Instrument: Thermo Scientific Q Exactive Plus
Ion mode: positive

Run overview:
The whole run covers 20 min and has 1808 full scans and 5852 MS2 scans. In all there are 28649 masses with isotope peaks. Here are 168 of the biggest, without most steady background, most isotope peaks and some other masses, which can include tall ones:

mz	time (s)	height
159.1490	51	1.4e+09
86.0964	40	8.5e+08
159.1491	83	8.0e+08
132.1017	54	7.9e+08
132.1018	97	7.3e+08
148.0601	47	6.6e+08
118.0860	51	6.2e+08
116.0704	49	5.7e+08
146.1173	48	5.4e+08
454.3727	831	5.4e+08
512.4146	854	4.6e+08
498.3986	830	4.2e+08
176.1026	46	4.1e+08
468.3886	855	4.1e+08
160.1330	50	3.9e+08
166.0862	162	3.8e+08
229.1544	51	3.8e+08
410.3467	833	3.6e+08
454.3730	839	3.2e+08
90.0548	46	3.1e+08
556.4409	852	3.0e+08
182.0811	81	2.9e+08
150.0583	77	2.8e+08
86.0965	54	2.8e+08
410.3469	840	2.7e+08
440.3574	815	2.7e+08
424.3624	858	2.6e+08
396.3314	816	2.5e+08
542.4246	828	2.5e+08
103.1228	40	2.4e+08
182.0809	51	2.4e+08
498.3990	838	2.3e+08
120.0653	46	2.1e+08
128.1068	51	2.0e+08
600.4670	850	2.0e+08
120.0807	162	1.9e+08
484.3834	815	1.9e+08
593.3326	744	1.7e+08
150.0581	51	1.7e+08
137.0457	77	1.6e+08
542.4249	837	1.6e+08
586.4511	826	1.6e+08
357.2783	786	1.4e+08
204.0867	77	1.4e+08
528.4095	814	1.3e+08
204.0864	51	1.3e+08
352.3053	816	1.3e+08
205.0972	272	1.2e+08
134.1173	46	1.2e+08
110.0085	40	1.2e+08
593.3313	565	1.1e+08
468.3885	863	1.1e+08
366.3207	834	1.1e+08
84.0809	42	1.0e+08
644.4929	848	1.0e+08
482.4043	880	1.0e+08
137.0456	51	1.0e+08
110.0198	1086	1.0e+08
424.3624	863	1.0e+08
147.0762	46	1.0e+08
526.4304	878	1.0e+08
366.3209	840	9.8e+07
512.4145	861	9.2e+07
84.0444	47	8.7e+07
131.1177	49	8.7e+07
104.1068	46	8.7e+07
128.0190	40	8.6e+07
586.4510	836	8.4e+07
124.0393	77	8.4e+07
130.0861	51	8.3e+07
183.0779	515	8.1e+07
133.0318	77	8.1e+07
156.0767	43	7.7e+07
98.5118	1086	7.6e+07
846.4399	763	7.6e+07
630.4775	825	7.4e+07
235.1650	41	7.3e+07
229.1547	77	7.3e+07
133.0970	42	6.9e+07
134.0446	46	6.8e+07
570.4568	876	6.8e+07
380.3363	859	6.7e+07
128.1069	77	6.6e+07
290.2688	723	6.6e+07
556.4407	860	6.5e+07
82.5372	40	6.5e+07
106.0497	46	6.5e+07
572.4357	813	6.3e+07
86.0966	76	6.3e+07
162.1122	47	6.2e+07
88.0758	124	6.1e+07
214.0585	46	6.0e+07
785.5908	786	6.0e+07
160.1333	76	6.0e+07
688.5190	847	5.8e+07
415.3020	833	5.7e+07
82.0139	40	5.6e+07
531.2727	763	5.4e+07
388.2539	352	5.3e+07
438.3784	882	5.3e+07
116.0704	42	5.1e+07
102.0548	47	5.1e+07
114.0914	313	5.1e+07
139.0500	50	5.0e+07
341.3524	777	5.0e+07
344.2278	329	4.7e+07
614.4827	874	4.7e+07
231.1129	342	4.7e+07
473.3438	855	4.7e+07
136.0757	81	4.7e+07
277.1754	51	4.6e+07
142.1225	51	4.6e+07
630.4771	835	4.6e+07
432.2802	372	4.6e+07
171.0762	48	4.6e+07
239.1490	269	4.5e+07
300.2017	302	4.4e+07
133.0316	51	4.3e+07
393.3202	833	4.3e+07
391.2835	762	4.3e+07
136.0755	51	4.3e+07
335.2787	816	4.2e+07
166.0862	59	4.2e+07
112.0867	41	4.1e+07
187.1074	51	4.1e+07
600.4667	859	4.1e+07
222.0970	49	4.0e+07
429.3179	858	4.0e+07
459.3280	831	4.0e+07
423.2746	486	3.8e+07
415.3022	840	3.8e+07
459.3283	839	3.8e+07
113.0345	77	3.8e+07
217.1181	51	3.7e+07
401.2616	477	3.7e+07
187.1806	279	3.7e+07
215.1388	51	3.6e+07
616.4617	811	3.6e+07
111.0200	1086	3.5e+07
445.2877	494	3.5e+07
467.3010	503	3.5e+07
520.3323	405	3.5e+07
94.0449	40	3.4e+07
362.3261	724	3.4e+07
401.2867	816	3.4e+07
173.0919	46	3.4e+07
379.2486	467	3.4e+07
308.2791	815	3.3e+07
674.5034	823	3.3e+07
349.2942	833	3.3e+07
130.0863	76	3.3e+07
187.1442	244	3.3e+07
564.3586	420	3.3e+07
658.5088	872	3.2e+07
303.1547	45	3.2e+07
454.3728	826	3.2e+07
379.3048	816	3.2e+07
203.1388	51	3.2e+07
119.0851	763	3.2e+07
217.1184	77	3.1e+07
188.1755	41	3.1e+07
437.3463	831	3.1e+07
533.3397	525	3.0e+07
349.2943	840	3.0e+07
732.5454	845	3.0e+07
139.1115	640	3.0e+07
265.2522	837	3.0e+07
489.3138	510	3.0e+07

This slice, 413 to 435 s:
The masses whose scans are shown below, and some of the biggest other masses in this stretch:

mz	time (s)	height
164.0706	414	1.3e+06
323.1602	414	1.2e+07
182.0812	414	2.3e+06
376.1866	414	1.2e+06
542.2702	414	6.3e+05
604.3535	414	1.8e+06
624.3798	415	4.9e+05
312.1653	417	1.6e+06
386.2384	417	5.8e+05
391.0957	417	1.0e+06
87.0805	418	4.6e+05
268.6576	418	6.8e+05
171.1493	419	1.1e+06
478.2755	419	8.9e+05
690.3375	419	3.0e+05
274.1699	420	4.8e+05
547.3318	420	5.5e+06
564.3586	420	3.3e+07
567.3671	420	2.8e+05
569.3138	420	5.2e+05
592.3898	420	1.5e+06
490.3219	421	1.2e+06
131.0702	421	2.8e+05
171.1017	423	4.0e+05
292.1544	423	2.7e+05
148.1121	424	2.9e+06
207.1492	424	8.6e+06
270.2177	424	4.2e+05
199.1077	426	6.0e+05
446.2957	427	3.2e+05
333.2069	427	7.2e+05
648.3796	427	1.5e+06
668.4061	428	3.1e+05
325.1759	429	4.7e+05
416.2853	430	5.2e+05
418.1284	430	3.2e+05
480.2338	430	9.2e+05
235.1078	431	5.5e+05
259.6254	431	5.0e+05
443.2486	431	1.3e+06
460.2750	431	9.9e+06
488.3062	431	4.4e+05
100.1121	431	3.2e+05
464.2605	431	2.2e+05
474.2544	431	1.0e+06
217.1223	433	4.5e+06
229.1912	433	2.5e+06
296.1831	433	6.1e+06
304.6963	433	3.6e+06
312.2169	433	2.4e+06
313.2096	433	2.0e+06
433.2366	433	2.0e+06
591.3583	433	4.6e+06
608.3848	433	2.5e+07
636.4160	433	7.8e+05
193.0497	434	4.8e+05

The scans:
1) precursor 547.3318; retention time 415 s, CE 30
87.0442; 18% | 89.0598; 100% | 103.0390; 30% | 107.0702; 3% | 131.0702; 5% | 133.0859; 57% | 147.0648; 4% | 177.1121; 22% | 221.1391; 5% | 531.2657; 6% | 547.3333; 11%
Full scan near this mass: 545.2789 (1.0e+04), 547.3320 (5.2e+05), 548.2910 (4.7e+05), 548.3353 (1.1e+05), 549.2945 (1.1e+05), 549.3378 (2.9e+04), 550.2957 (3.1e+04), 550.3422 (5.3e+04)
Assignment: [M+H]+ of C24H50O13, probably dodecaethylene glycol, OCCOCCOCCOCCOCCOCCOCCOCCOCCOCCOCCOCCO. (p = 0.81). Likely class: Organooxygen compounds.
Structure candidates for C24H50O13 [M+H]+, most likely first: dodecaethylene glycol, OCCOCCOCCOCCOCCOCCOCCOCCOCCOCCOCCOCCO: 81% | not listed: 19%
Peak formulas, by exact mass: 547.3333 C24H51O13+ precursor | 221.1391 C10H21O5+ | 177.1121 C8H17O4+ | 147.0648 C6H11O4+ | 133.0859 C6H13O3+ | 131.0702 C6H11O3+ | 103.0390 C4H7O3+ | 89.0598 C4H9O2+ | 87.0442 C4H7O2+

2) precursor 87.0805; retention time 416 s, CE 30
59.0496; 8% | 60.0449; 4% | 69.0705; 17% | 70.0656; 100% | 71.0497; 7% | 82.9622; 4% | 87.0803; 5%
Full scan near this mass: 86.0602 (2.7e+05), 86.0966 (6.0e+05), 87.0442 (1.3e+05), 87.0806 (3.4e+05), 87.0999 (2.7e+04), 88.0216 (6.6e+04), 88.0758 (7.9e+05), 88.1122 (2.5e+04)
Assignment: Mass differences fit H2O to 69.0705. Small ions: 71.0497 C4H7O+, 69.0705 C5H9+, 59.0496 C3H7O+.

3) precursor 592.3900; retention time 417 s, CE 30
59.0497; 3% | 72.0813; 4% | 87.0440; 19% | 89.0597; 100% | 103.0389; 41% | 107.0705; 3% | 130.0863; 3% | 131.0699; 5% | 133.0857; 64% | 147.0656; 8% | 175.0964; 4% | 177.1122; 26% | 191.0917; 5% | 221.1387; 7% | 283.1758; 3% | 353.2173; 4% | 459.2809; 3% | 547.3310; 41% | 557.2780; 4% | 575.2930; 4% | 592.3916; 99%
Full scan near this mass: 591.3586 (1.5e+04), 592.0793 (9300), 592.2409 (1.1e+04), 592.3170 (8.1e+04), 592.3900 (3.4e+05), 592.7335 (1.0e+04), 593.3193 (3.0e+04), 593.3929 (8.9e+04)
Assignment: C26H58NO13+; most likely C26H54O13 as [M+NH4]+. No structure assigned. (p = 0.74). Likely class: Organooxygen compounds.
Peak formulas, by exact mass: 592.3916 C26H58NO13+ precursor | 547.3310 C24H51O13+ (C2H7N lost) | 221.1387 C10H21O5+ | 191.0917 C8H15O5+ | 177.1122 C8H17O4+ | 147.0656 C6H11O4+ | 133.0857 C6H13O3+ | 131.0699 C6H11O3+ | 103.0389 C4H7O3+ | 89.0597 C4H9O2+ | 87.0440 C4H7O2+

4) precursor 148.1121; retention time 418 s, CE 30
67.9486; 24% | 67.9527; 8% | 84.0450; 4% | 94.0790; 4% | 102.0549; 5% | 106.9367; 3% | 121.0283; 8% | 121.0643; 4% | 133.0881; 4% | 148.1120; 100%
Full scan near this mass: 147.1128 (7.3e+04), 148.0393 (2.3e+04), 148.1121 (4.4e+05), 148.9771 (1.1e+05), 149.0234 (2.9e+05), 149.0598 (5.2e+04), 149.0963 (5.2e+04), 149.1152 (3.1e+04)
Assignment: Ion formula C10H14N+; adduct and structure open. May be an in-source fragment.

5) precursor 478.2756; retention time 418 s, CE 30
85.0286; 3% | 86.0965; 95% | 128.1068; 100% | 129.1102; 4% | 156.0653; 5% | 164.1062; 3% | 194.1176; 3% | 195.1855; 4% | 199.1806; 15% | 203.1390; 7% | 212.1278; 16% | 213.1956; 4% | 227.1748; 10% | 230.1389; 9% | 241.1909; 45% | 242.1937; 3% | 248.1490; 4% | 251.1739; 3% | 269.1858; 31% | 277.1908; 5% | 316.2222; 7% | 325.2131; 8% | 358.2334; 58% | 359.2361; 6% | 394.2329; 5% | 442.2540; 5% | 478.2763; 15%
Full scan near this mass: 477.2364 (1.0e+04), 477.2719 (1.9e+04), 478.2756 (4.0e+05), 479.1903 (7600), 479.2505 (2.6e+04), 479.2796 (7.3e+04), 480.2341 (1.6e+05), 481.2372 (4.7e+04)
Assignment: C21H40N3O9+; most likely C21H39N3O9 as [M+H]+. No structure assigned. (p = 0.89).
Peak formulas, by exact mass: 478.2763 C21H40N3O9+ precursor | 442.2540 C21H36N3O7+ (2 H2O lost) | 394.2329 C20H32N3O5+ | 358.2334 C17H32N3O5+ | 325.2131 C17H29N2O4+ | 316.2222 C15H30N3O4+ | 269.1858 C14H25N2O3+ | 248.1490 C11H22NO5+ | 241.1909 C13H25N2O2+ | 230.1389 C11H20NO4+ | 227.1748 C12H23N2O2+ | 212.1278 C11H18NO3+ | 203.1390 C9H19N2O3+ | 199.1806 C11H23N2O+ | 195.1855 C12H23N2+ | 156.0653 C7H10NO3+ | 128.1068 C7H14NO+ | 86.0965 C5H12N+

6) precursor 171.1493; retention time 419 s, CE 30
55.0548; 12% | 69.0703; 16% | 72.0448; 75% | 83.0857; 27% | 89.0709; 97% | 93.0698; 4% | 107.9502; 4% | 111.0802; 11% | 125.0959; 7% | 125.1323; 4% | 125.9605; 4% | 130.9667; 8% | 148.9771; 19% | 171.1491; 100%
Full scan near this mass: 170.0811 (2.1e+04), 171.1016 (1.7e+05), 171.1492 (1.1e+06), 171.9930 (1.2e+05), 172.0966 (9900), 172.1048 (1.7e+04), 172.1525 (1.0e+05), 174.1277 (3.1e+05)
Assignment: C9H19N2O+; most likely C9H18N2O as [M+H]+. No structure assigned. (p = 0.87).
Structure candidates for C9H18N2O [M+H]+, most likely first: 3-Cyclohexyl-1,1-dimethylurea, CN(C)C(=O)NC1CCCCC1: 27% | not listed: 73%
Peak formulas, by exact mass: 171.1491 C9H19N2O+ precursor | 125.0959 C8H13O+ (CH6N2 lost) | 111.0802 C7H11O+ (C2H8N2 lost) | 89.0709 C3H9N2O+ (C6H10 lost) | 83.0857 C6H11+ (C3H8N2O lost) | 72.0448 C3H6NO+ (C6H13N lost) | 69.0703 C5H9+ | 55.0548 C4H7+

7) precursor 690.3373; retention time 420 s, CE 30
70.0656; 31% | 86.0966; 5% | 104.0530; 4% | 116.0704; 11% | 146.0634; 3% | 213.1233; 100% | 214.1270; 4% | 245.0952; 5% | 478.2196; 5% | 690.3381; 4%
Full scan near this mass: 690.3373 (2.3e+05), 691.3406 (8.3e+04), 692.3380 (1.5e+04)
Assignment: C30H52N5O11S+; most likely C30H51N5O11S as [M+H]+. No structure assigned. (p = 0.87).
Structure candidates for C30H51N5O11S [M+H]+, most likely first: CSCCC(NCC(=O)C(O)C(O)C(O)CO)C(=O)NC(C)C(=O)NC(CC(C)C)C(=O)N1CCCC1C(=O)N1CCCC1C(=O)O (in silico): 20% | not listed: 80%
Peak formulas, by exact mass: 690.3381 C30H52N5O11S+ precursor | 213.1233 C10H17N2O3+ | 116.0704 C5H10NO2+ | 104.0530 C4H10NS+ | 86.0966 C5H12N+ | 70.0656 C4H8N+

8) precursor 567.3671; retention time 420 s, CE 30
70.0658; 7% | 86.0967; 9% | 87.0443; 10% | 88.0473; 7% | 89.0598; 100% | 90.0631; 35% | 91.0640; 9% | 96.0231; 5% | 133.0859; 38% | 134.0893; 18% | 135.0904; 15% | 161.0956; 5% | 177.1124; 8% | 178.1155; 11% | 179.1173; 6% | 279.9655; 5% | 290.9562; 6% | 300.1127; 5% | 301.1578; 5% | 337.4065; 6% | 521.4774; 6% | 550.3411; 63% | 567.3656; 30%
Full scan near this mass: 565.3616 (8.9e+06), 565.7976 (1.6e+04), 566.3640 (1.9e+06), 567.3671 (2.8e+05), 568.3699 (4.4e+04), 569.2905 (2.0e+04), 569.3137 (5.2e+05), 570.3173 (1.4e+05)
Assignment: Mass differences fit NH3 to 550.3411. Small ions: 133.0859 C6H13O3+, 89.0598 C4H9O2+, 87.0443 C4H7O2+, 86.0967 C5H12N+, 70.0658 C4H8N+.

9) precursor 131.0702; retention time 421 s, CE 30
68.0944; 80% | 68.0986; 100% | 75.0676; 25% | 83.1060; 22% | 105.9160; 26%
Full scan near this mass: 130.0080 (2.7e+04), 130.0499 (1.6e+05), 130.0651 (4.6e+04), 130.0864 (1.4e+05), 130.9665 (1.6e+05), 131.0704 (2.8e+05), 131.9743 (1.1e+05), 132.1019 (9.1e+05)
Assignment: Best ion formula, uncertain: C6H11O3+. Much of the strong signal is not assigned to this ion.

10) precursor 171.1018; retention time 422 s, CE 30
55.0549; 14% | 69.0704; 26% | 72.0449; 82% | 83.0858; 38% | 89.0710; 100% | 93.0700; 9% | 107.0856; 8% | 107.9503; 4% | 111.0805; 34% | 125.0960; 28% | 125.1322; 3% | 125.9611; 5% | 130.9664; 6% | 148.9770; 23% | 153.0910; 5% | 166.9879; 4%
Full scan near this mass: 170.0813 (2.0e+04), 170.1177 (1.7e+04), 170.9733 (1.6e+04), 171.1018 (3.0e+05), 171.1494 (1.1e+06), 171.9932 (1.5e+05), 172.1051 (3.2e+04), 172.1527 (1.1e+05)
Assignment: Ion formula C9H15O3+; adduct and structure open. This ion alone may not settle the call. The spectrum may be mixed.

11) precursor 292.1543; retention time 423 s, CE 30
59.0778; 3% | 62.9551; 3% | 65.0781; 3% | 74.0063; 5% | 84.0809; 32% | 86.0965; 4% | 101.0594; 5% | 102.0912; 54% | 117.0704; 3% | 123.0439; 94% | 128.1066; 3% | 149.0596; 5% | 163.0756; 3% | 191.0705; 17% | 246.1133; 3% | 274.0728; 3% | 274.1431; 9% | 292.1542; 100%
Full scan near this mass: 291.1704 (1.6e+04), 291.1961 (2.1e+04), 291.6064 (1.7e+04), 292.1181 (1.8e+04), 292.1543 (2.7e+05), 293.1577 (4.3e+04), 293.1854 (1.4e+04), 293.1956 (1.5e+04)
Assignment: Ion formula C16H22NO4+; adduct and structure open. (p = 0.99).
Peak formulas, by exact mass: 292.1542 C16H22NO4+ precursor | 274.1431 C16H20NO3+ (H2O lost) | 191.0705 C11H11O3+ | 149.0596 C9H9O2+ | 123.0439 C7H7O2+ | 102.0912 C5H12NO+ | 101.0594 C5H9O2+ | 86.0965 C5H12N+ | 84.0809 C5H10N+

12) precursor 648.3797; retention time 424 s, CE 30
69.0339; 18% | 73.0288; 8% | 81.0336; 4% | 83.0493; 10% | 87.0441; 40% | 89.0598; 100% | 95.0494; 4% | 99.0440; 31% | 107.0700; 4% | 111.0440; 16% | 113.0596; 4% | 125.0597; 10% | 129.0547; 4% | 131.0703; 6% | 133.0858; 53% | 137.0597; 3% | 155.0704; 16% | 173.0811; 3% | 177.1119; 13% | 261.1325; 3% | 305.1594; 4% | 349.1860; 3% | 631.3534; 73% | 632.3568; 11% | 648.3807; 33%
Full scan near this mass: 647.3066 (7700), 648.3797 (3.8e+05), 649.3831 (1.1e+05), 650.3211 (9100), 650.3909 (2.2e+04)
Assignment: C28H58NO15+; most likely C28H54O15 as [M+NH4]+. No structure assigned. (p = 0.91).
Structure candidates for C28H54O15 [M+NH4]+, most likely first: OCCOCCOCCOCCOCCOCCOC1COC2C(OCCOCCOCCOCCOCCO)COC12 (in silico): 8% | O=C(O)CCCCC(=O)OCCOCCOCCOCCOCCOCCOCCOCCOCCOCCOCCO: 5% | not listed: 87%
Peak formulas, by exact mass: 648.3807 C28H58NO15+ precursor | 631.3534 C28H55O15+ (NH3 lost) | 305.1594 C14H25O7+ | 177.1119 C8H17O4+ | 155.0704 C8H11O3+ | 133.0858 C6H13O3+ | 131.0703 C6H11O3+ | 129.0547 C6H9O3+ | 125.0597 C7H9O2+ | 111.0440 C6H7O2+ | 107.0700 C4H11O3+ | 99.0440 C5H7O2+ | 89.0598 C4H9O2+ | 87.0441 C4H7O2+ | 83.0493 C5H7O+ | 81.0336 C5H5O+ | 73.0288 C3H5O2+ | 69.0339 C4H5O+

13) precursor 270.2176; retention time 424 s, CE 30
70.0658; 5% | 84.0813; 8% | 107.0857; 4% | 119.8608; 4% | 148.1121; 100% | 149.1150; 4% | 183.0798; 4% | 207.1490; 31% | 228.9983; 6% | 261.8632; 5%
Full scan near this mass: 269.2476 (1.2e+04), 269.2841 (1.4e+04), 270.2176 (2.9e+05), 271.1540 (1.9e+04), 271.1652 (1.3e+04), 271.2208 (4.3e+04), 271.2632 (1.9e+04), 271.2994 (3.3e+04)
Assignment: Ion formula C14H28N3O2+; adduct and structure open. This ion alone may not settle the call. (p = 0.97).
Peak formulas, by exact mass: 207.1490 C12H19N2O+ | 148.1121 C10H14N+ | 107.0857 C8H11+ | 84.0813 C5H10N+ | 70.0658 C4H8N+

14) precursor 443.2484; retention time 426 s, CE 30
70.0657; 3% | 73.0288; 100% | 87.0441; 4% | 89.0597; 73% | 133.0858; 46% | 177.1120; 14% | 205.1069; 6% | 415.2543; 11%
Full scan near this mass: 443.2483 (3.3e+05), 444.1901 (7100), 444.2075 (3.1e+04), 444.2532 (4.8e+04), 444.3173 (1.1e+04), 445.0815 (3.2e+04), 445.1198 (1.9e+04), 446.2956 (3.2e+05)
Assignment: C19H39O11+; most likely C19H38O11 as [M+H]+. No structure assigned. (p = 0.76).
Structure candidates for C19H38O11 [M+H]+, most likely first: O=COCCOCCOCCOCCOCCOCCOCCOCCOCCO (in silico): 17% | O=C(O)CCOCCOCCOCCOCCOCCOCCOCCOCCO: 5% | not listed: 78%
Peak formulas, by exact mass: 415.2543 C18H39O10+ (CO lost) | 205.1069 C9H17O5+ | 177.1120 C8H17O4+ | 133.0858 C6H13O3+ | 89.0597 C4H9O2+ | 73.0288 C3H5O2+

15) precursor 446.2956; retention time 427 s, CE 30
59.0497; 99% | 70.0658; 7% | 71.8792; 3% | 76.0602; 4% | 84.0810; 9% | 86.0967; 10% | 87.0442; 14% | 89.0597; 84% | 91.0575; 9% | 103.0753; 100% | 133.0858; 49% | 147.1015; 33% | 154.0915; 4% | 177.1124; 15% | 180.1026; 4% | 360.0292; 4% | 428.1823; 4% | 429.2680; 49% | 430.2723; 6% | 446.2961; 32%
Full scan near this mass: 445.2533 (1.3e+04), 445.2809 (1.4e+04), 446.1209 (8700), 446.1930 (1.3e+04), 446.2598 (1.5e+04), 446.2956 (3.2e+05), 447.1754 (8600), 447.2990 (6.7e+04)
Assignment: [M+NH4]+ of C19H40O10, probably nonaethylene glycol monomethyl ether, COCCOCCOCCOCCOCCOCCOCCOCCOCCO. (p = 0.73). Likely class: Organooxygen compounds.
Structure candidates for C19H40O10 [M+NH4]+, most likely first: nonaethylene glycol monomethyl ether, COCCOCCOCCOCCOCCOCCOCCOCCOCCO: 73% | not listed: 27%
Peak formulas, by exact mass: 446.2961 C19H44NO10+ precursor | 429.2680 C19H41O10+ (NH3 lost) | 177.1124 C8H17O4+ | 147.1015 C7H15O3+ | 133.0858 C6H13O3+ | 103.0753 C5H11O2+ | 89.0597 C4H9O2+ | 87.0442 C4H7O2+ | 59.0497 C3H7O+

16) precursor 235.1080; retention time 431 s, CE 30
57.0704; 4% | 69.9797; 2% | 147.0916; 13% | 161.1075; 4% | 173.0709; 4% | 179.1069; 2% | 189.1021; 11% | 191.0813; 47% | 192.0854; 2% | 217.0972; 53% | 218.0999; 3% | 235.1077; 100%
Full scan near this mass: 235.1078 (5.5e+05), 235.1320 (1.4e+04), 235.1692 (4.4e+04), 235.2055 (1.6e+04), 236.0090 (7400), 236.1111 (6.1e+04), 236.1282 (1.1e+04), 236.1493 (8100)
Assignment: Tentatively 4-(2-hydroxyethyl)-6,7-dimethyl-1H-quinoxaline-2,3-dione, Cc1cc2[nH]c(=O)c(=O)n(CCO)c2cc1C (C12H14N2O3, [M+H]+). (p = 0.56).
Structure candidates for C12H14N2O3 [M+H]+, most likely first: 4-(2-hydroxyethyl)-6,7-dimethyl-1H-quinoxaline-2,3-dione, Cc1cc2[nH]c(=O)c(=O)n(CCO)c2cc1C: 56% | not listed: 44%
Peak formulas, by exact mass: 235.1077 C12H15N2O3+ precursor | 217.0972 C12H13N2O2+ (H2O lost) | 191.0813 C10H11N2O2+ (C2H4O lost) | 189.1021 C11H13N2O+ (CH2O2 lost) | 179.1069 C11H15O2+ (CN2O lost) | 173.0709 C10H9N2O+ (C2H6O2 lost) | 161.1075 C10H13N2+ (C2H2O3 lost) | 147.0916 C9H11N2+ (C3H4O3 lost) | 57.0704 C4H9+

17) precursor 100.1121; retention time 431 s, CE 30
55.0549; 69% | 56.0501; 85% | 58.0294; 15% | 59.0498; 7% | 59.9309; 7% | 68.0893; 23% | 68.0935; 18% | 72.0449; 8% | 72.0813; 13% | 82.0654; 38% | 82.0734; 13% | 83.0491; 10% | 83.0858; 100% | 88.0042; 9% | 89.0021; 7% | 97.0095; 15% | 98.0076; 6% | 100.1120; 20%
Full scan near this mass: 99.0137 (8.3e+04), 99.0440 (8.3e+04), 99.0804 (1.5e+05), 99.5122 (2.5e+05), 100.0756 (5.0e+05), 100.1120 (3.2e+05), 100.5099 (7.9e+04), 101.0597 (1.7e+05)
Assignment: Best ion formula, uncertain: C6H14N+. This spectrum alone may not be enough to confirm it. (p = 0.84) The spectrum may be mixed.
Structure candidates for C6H13N [M+H]+, most likely first: Cyclohexylamine, NC1CCCCC1: 42% | not listed: 58%
Peak formulas, by exact mass: 100.1120 C6H14N+ precursor | 83.0858 C6H11+ (NH3 lost) | 72.0813 C4H10N+ (C2H4 lost) | 56.0501 C3H6N+ (C3H8 lost) | 55.0549 C4H7+ (C2H7N lost)

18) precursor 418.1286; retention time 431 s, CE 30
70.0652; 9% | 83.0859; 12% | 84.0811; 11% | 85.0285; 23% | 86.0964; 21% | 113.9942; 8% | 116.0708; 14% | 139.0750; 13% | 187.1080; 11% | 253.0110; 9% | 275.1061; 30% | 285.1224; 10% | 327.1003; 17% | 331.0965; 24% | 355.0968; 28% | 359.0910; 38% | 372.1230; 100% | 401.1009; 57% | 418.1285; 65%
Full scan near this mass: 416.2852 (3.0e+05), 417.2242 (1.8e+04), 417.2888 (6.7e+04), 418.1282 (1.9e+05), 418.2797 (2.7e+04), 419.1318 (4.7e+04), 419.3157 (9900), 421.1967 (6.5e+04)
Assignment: Best ion formula, uncertain: C24H20NO6+. (p = 0.74).
Peak formulas, by exact mass: 418.1285 C24H20NO6+ precursor | 401.1009 C24H17O6+ (NH3 lost) | 372.1230 C23H18NO4+ (CH2O2 lost) | 359.0910 C22H15O5+ (C2H5NO lost) | 355.0968 C23H15O4+ (CH5NO2 lost) | 331.0965 C21H15O4+ (C3H5NO2 lost) | 327.1003 C22H15O3+ (C2H5NO3 lost) | 275.1061 C19H15O2+ | 139.0750 C8H11O2+ | 116.0708 C5H10NO2+ | 85.0285 C4H5O2+ | 84.0811 C5H10N+ | 83.0859 C6H11+ | 70.0652 C4H8N+

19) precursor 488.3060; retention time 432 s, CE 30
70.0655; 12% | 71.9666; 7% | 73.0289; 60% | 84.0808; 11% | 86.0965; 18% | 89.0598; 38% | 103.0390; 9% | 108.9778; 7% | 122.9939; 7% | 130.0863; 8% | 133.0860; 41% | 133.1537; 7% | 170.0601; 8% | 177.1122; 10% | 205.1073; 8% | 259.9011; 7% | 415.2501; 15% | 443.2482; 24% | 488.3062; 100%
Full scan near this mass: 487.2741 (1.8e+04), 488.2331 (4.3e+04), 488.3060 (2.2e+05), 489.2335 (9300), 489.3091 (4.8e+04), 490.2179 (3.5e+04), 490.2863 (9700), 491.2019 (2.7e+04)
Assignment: Ion formula C21H46NO11+; adduct and structure open. A better scan would help confirm this. (p = 0.94).
Peak formulas, by exact mass: 488.3062 C21H46NO11+ precursor | 443.2482 C19H39O11+ (C2H7N lost) | 205.1073 C9H17O5+ | 177.1122 C8H17O4+ | 170.0601 C11H8NO+ | 133.0860 C6H13O3+ | 103.0390 C4H7O3+ | 89.0598 C4H9O2+ | 73.0289 C3H5O2+

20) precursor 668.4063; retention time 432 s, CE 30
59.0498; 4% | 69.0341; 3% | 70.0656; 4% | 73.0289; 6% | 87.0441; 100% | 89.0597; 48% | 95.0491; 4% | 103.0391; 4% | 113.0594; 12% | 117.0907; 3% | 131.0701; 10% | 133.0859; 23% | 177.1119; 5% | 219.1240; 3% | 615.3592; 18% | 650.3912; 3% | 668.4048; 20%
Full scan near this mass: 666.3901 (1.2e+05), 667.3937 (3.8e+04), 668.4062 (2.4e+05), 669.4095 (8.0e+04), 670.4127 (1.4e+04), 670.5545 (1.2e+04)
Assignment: Best ion formula, uncertain: C28H62NO16+. This ion alone may not settle the call. (p = 0.55).
Peak formulas, by exact mass: 668.4048 C28H62NO16+ precursor | 615.3592 C28H55O14+ (2 H2O + NH3 lost) | 177.1119 C8H17O4+ | 133.0859 C6H13O3+ | 131.0701 C6H11O3+ | 113.0594 C6H9O2+ | 103.0391 C4H7O3+ | 89.0597 C4H9O2+ | 87.0441 C4H7O2+ | 73.0289 C3H5O2+ | 59.0498 C3H7O+

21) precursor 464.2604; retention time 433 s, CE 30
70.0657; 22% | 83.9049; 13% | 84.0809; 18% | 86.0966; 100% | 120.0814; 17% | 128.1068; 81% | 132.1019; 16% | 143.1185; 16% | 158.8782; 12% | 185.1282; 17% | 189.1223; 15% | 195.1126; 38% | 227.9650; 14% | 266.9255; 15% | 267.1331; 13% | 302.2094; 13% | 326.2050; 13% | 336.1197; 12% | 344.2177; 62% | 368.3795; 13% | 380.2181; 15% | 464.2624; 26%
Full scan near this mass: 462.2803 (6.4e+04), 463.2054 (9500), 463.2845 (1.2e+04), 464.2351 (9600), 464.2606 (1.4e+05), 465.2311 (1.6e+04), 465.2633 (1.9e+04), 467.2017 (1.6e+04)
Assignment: Small ions: 143.1185 C7H15N2O+, 132.1019 C6H14NO2+, 128.1068 C7H14NO+, 120.0814 C8H10N+, 86.0966 C5H12N+, 84.0809 C5H10N+, 70.0657 C4H8N+. Ranked ion formulas (unconfirmed): C20H38N3O9+, score 0.09.

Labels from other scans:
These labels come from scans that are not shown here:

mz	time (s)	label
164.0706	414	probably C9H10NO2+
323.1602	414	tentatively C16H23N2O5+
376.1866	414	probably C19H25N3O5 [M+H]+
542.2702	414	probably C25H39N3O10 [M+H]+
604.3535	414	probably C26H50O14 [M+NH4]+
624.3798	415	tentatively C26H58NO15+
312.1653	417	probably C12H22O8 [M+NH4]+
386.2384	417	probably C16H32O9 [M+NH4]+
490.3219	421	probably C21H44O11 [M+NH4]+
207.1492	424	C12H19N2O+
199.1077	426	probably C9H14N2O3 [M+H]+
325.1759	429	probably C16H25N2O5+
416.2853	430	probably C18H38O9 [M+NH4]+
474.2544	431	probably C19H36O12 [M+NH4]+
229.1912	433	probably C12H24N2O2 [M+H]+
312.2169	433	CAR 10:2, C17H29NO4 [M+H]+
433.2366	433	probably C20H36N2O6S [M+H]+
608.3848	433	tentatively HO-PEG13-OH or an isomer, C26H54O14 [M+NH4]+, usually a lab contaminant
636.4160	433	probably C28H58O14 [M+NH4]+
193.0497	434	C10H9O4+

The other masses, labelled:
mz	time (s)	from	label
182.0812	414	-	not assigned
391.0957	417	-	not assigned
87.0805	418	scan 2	not assigned
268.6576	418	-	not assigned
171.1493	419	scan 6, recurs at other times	probably C9H18N2O [M+H]+ (perhaps background, or a peak's tail)
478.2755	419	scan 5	probably C21H39N3O9 [M+H]+
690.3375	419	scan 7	probably C30H51N5O11S [M+H]+
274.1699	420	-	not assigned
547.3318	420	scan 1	likely dodecaethylene glycol, C24H50O13 [M+H]+, usually a lab contaminant
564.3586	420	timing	probably [M+NH4]+ of the molecule that gives 547.3318 (likely dodecaethylene glycol), usually a lab contaminant
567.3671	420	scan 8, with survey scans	probably an isotope peak of 564.3586
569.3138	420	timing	probably [M+Na]+ of the molecule that gives 547.3318 (likely dodecaethylene glycol), usually a lab contaminant
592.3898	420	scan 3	probably C26H54O13 [M+NH4]+
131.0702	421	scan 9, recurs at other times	tentatively C6H11O3+ (the spectrum may be mixed) (perhaps background, or a peak's tail)
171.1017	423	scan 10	probably C9H15O3+ (the spectrum may be mixed)
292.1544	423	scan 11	C16H22NO4+
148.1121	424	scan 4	probably C10H14N+
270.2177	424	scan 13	probably C14H28N3O2+
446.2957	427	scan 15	likely nonaethylene glycol monomethyl ether, C19H40O10 [M+NH4]+, usually a lab contaminant
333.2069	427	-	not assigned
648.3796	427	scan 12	probably C28H54O15 [M+NH4]+
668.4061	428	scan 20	tentatively C28H62NO16+
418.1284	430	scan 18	tentatively C24H20NO6+
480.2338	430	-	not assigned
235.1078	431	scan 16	tentatively 4-(2-hydroxyethyl)-6,7-dimethyl-1H-quinoxaline-2,3-dione, C12H14N2O3 [M+H]+
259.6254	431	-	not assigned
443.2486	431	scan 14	probably C19H38O11 [M+H]+
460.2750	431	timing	probably [M+NH4]+ of the molecule that gives 443.2486 (C19H38O11)
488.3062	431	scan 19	probably C21H46NO11+
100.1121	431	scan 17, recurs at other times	tentatively C6H14N+ (the spectrum may be mixed) (perhaps background, or a peak's tail)
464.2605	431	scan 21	not assigned
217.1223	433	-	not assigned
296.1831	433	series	probably a PEG-type polymer or detergent, one of a series with steps of C2H4O
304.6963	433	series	probably a PEG-type polymer or detergent, one of a series with steps of C2H4O
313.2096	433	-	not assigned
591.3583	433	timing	probably [M+H]+ of the molecule that gives 608.3848 (tentatively HO-PEG13-OH or an isomer), usually a lab contaminant

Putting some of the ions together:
- At 420 s, 3 masses probably come from one molecule, likely dodecaethylene glycol (C24H50O13), usually a lab contaminant: 547.3318 [M+H]+, 569.3138 [M+Na]+ and 564.3586 [M+NH4]+.
- At 431 s, 2 masses probably come from one molecule, C19H38O11: 443.2486 [M+H]+ and 460.2750 [M+NH4]+.
- At 433 s, 2 masses probably come from one molecule, tentatively HO-PEG13-OH or an isomer (C26H54O14), usually a lab contaminant: 608.3848 [M+NH4]+ and 591.3583 [M+H]+.